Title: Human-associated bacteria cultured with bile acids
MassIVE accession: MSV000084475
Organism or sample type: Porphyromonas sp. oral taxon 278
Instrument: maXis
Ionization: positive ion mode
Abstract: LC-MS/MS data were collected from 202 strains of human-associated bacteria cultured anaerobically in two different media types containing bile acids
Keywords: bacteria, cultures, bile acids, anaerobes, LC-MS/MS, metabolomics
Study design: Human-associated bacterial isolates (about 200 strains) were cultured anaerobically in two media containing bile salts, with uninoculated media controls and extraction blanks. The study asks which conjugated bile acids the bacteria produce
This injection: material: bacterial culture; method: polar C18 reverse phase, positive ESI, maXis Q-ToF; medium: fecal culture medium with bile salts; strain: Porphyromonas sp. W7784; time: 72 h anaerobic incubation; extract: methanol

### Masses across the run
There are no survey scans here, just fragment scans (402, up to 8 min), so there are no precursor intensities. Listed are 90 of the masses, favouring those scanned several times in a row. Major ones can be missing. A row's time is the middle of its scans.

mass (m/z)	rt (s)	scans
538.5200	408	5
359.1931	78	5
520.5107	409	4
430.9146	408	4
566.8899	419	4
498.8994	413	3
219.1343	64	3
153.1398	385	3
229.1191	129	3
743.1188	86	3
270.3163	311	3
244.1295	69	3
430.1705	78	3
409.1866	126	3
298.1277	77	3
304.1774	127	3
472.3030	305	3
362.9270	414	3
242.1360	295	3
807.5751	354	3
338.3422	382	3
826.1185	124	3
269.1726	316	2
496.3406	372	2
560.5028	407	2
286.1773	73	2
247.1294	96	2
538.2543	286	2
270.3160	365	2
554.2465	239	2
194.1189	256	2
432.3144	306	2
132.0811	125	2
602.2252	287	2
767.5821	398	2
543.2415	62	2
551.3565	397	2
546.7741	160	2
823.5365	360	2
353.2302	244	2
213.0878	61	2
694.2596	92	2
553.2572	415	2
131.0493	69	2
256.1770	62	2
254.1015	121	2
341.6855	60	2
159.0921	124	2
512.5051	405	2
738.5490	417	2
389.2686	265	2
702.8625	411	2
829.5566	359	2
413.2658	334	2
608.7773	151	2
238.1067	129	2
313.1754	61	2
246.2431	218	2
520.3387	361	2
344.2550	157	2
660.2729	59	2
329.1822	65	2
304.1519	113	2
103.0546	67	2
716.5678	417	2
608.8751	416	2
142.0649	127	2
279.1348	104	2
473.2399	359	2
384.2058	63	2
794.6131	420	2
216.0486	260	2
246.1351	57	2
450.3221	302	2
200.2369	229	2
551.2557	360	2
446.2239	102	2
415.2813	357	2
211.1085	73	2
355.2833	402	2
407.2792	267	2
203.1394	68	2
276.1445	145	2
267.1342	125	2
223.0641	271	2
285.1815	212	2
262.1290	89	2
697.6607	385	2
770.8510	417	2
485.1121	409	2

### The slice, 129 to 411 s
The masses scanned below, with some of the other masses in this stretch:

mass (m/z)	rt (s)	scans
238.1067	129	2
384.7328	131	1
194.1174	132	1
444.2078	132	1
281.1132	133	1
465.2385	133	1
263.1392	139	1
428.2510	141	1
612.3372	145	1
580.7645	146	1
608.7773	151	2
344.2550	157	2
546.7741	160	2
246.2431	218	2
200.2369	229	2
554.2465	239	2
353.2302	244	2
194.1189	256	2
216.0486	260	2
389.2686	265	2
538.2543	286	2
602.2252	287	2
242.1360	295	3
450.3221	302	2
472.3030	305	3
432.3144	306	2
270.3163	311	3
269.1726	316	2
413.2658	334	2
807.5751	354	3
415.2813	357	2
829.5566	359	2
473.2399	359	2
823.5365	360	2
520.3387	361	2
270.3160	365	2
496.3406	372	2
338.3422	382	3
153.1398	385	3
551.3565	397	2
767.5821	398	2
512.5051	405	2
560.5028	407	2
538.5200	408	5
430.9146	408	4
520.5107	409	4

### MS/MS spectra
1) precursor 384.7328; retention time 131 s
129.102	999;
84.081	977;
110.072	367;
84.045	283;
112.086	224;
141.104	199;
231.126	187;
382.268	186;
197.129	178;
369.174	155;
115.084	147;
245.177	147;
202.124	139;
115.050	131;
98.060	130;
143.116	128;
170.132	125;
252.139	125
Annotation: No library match. Formula: undetermined. By mass alone: 115.050 C4H7N2O2+, 84.081 C5H10N+. Often a marker: 84.081 (lysine or pipecolate immonium); isomers are possible.

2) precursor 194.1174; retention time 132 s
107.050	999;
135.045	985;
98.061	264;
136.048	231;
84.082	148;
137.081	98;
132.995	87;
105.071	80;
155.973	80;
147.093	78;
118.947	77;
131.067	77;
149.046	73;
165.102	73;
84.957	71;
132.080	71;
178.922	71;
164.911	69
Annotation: Ion C11H16NO2+, likely [M+H]+ of C11H15NO2; structure open. This scan alone may not settle the call. Confidence 0.75.
Annotated peaks:
84.082 C5H10N+
107.050 C7H7O+ loss of C4H9NO
135.045 C8H7O2+ loss of C3H9N

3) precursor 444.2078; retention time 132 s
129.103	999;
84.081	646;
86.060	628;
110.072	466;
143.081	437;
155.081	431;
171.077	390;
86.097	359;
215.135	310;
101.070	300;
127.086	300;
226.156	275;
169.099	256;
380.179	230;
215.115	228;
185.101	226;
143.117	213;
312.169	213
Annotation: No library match. Formula: undetermined. By mass alone: 143.081 C6H11N2O2+, 129.103 C6H13N2O+, 86.097 C5H12N+, 86.060 C4H8NO+, 84.081 C5H10N+. Often a marker: 86.097 (leucine or isoleucine immonium), 84.081 (lysine or pipecolate immonium); isomers are possible.

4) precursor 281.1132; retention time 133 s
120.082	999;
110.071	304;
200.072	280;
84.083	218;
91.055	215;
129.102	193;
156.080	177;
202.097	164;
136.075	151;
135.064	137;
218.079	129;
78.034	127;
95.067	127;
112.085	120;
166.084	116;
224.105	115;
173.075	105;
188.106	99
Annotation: Tentative composition C13H17N2O5+.

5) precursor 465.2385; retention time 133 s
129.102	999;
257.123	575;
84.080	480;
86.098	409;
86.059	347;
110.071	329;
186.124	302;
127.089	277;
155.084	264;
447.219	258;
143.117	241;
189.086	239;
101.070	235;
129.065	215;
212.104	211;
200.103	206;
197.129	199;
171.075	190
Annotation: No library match. Formula: undetermined. By mass alone: 110.071 C5H8N3+, 101.070 C4H9N2O+, 84.080 C5H10N+. Often a marker: 110.071 (histidine immonium), 84.080 (lysine or pipecolate immonium); isomers are possible.

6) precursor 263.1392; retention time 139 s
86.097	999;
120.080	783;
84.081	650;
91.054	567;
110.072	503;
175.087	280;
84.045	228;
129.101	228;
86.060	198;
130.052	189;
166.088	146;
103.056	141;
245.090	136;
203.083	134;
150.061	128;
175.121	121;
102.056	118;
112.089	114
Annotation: Tentative composition C14H19N2O3+. Confidence 0.88.
Annotated peaks:
84.045 C4H6NO+
84.081 C5H10N+
86.060 C4H8NO+
86.097 C5H12N+
91.054 C7H7+
102.056 C4H8NO2+
120.080 C8H10N+
130.052 C8H6N2+•
175.087 C10H11N2O+ loss of C4H8O2

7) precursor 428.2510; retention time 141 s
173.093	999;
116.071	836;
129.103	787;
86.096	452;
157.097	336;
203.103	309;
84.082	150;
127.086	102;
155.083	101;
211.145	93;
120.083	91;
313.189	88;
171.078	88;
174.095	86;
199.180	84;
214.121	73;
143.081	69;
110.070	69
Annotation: Ion C19H34N5O6+, likely [M+H]+ of C19H33N5O6; structure open. Confidence 0.80.
Annotated peaks:
84.082 C5H10N+
86.096 C5H12N+
116.071 C5H10NO2+
127.086 C6H11N2O+
129.103 C6H13N2O+
143.081 C6H11N2O2+
157.097 C7H13N2O2+
173.093 C7H13N2O3+
199.180 C11H23N2O+
203.103 C8H15N2O4+
211.145 C11H19N2O2+
Candidates for C19H33N5O6 [M+H]+, with the chance of each:
CC(C)C(NC(=O)CN)C(=O)NC(C(=O)NCC(=O)N1CCCC1C(=O)O)C(C)C (in silico), p=0.10
not listed, p=0.90

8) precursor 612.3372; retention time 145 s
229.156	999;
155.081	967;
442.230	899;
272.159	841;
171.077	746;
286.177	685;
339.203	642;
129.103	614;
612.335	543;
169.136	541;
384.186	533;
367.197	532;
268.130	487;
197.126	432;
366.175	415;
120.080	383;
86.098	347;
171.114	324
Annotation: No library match. Formula: undetermined. By mass alone: 120.080 C8H10N+. Often a marker: 120.080 (phenylalanine immonium); isomers are possible.

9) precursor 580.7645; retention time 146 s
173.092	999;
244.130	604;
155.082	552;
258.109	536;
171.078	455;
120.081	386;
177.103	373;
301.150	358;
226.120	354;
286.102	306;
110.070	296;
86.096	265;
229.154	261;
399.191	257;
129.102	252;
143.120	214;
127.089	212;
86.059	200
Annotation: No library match. Formula: undetermined. By mass alone: 120.081 C8H10N+, 86.096 C5H12N+. Often a marker: 120.081 (phenylalanine immonium), 86.096 (leucine or isoleucine immonium); isomers are possible.

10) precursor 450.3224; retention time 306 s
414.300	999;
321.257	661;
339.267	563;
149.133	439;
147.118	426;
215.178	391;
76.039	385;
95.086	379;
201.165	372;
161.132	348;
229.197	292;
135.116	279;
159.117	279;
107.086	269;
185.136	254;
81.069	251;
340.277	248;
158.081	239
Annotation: Tentative: glycodeoxycholic acid (C26H43NO5, [M+H]+), CC(CCC(=O)NCC(=O)O)C1CCC2C3CCC4CC(O)CCC4(C)C3CC(O)C12C, or a close isomer. The spectrum does not separate it from Glycoursodeoxycholic acid (CC(CCC(O)=NCC(=O)O)C1CCC2C3C(O)CC4CC(O)CCC4(C)C3CCC12C). Belongs to Lipids and lipid-like molecules / Steroids and steroid derivatives.
Annotated peaks:
107.086 C8H11+
149.133 C11H17+
158.081 C7H12NO3+
159.117 C12H15+
161.132 C12H17+
201.165 C15H21+
215.178 C16H23+
321.257 C24H33+
339.267 C24H35O+
414.300 C26H40NO3+ loss of 2 H2O

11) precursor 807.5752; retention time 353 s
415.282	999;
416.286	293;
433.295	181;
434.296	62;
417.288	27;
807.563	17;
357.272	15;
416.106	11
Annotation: Ion formula C48H80NaO8+; adduct and structure open. Confidence 0.97. Likely class: Steroids and steroid derivatives.

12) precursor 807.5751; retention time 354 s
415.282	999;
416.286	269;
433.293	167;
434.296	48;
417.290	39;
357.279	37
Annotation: Ion formula C48H80NaO8+; adduct and structure open. Confidence 1.00. Likely class: Steroids and steroid derivatives.

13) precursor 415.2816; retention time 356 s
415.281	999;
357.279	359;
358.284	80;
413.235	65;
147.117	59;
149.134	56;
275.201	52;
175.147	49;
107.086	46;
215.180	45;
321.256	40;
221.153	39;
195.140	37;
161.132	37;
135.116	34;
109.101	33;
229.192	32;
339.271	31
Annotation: Ion formula C24H40NaO4+; adduct and structure open. Confidence 1.00. Likely class: Steroids and steroid derivatives.
Annotated peaks:
107.086 C8H11+
109.101 C8H13+
135.116 C10H15+
147.117 C11H15+
161.132 C12H17+
175.147 C13H19+
215.180 C16H23+
221.153 C14H21O2+
275.201 C18H27O2+
357.279 C24H37O2+
415.281 C24H40NaO4+ precursor

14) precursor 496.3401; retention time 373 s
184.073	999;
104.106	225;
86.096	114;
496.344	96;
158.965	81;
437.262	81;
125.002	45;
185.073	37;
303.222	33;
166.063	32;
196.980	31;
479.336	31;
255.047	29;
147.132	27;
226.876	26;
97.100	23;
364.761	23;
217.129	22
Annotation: Tentative: LPC 16:0 (C24H50NO7P, [M+H]+). Belongs to lysophosphatidylcholine.
Annotated peaks:
86.096 C5H12N+
104.106 C5H14NO+
166.063 C5H13NO3P+
184.073 C5H15NO4P+
496.344 C24H51NO7P+ precursor

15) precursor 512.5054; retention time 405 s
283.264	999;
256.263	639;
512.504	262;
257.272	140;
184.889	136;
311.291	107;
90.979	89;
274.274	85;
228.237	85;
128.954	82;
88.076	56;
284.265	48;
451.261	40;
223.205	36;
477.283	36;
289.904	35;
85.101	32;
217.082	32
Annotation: Ion formula C32H66NO3+; adduct and structure open. Confidence 0.99.
Annotated peaks:
88.076 C4H10NO+
256.263 C16H34NO+
274.274 C16H36NO2+
283.264 C18H35O2+
512.504 C32H66NO3+ precursor

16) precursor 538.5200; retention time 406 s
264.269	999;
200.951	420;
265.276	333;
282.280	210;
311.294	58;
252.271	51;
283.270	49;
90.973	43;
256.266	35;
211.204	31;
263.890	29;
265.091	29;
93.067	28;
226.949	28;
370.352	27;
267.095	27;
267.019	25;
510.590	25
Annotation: [M+H]+ of Cer 18:1;O2/16:0, C34H67NO3 (rule-based lipid annotation).
Annotated peaks:
264.269 C18H34N+
282.280 C18H36NO+
311.294 C20H39O2+

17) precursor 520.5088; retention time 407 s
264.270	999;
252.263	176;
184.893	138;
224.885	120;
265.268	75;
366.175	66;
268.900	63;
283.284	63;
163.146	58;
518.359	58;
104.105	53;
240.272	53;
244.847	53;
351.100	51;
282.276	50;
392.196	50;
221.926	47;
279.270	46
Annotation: Cer 18:1;O2/16:0, C34H67NO3, [M+H-H2O]+; ceramide by its class-specific fragments.
Annotated peaks:
264.270 C18H34N+

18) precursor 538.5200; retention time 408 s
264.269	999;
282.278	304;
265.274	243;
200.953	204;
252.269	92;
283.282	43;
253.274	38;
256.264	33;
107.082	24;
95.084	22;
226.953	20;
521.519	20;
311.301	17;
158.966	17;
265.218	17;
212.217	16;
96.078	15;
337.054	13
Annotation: [M+H]+ of Cer 18:1;O2/16:0, C34H67NO3 (rule-based lipid annotation).
Annotated peaks:
252.269 C17H34N+
264.269 C18H34N+
282.278 C18H36NO+

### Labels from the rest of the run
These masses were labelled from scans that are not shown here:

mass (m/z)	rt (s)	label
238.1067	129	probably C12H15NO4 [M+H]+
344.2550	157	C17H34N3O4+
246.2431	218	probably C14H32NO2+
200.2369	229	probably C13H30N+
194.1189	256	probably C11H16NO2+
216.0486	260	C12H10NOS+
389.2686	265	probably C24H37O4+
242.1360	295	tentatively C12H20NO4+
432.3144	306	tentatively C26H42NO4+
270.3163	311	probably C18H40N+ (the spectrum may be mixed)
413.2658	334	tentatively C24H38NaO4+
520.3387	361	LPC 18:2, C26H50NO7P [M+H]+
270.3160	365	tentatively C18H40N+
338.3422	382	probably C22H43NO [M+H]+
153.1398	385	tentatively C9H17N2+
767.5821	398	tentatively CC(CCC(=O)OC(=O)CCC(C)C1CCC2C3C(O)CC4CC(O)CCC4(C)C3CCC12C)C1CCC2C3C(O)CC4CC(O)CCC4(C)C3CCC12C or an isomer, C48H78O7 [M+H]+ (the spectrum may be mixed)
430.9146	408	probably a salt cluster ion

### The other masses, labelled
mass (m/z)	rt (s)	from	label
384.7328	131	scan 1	no label
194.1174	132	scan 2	probably C11H15NO2 [M+H]+
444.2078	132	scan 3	no label
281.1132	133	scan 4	tentatively C13H17N2O5+
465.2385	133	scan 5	no label
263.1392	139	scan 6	tentatively C14H19N2O3+
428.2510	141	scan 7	probably C19H33N5O6 [M+H]+
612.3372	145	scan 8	no label
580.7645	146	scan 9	no label
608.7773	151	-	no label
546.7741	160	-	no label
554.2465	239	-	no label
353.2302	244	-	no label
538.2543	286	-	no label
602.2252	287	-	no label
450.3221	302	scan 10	tentatively glycodeoxycholic acid or an isomer, C26H43NO5 [M+H]+
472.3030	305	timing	probably [M+Na]+ of the molecule that gives 450.3221 (tentatively glycodeoxycholic acid or an isomer)
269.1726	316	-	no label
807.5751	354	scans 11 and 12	C48H80NaO8+
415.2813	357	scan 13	C24H40NaO4+
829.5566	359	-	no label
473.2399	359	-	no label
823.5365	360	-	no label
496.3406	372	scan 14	tentatively LPC 16:0 or an isomer, C24H50NO7P [M+H]+
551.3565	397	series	probably an ethoxylated polymer, in a series 44.026 Da apart in neutral mass
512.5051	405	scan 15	C32H66NO3+
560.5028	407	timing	probably [M+Na]+ of the molecule that gives 538.5200 (Cer 18:1;O2/16:0)
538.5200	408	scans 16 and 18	Cer 18:1;O2/16:0, C34H67NO3 [M+H]+
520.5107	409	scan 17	Cer 18:1;O2/16:0, C34H67NO3 [M+H-H2O]+

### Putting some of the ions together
- At 302 s, 2 masses probably come from one molecule, tentatively glycodeoxycholic acid or an isomer (C26H43NO5): 450.3221 [M+H]+ and 472.3030 [M+Na]+.
- At 408 s, 2 masses probably come from one molecule, Cer 18:1;O2/16:0 (C34H67NO3): 538.5200 [M+H]+ and 560.5028 [M+Na]+.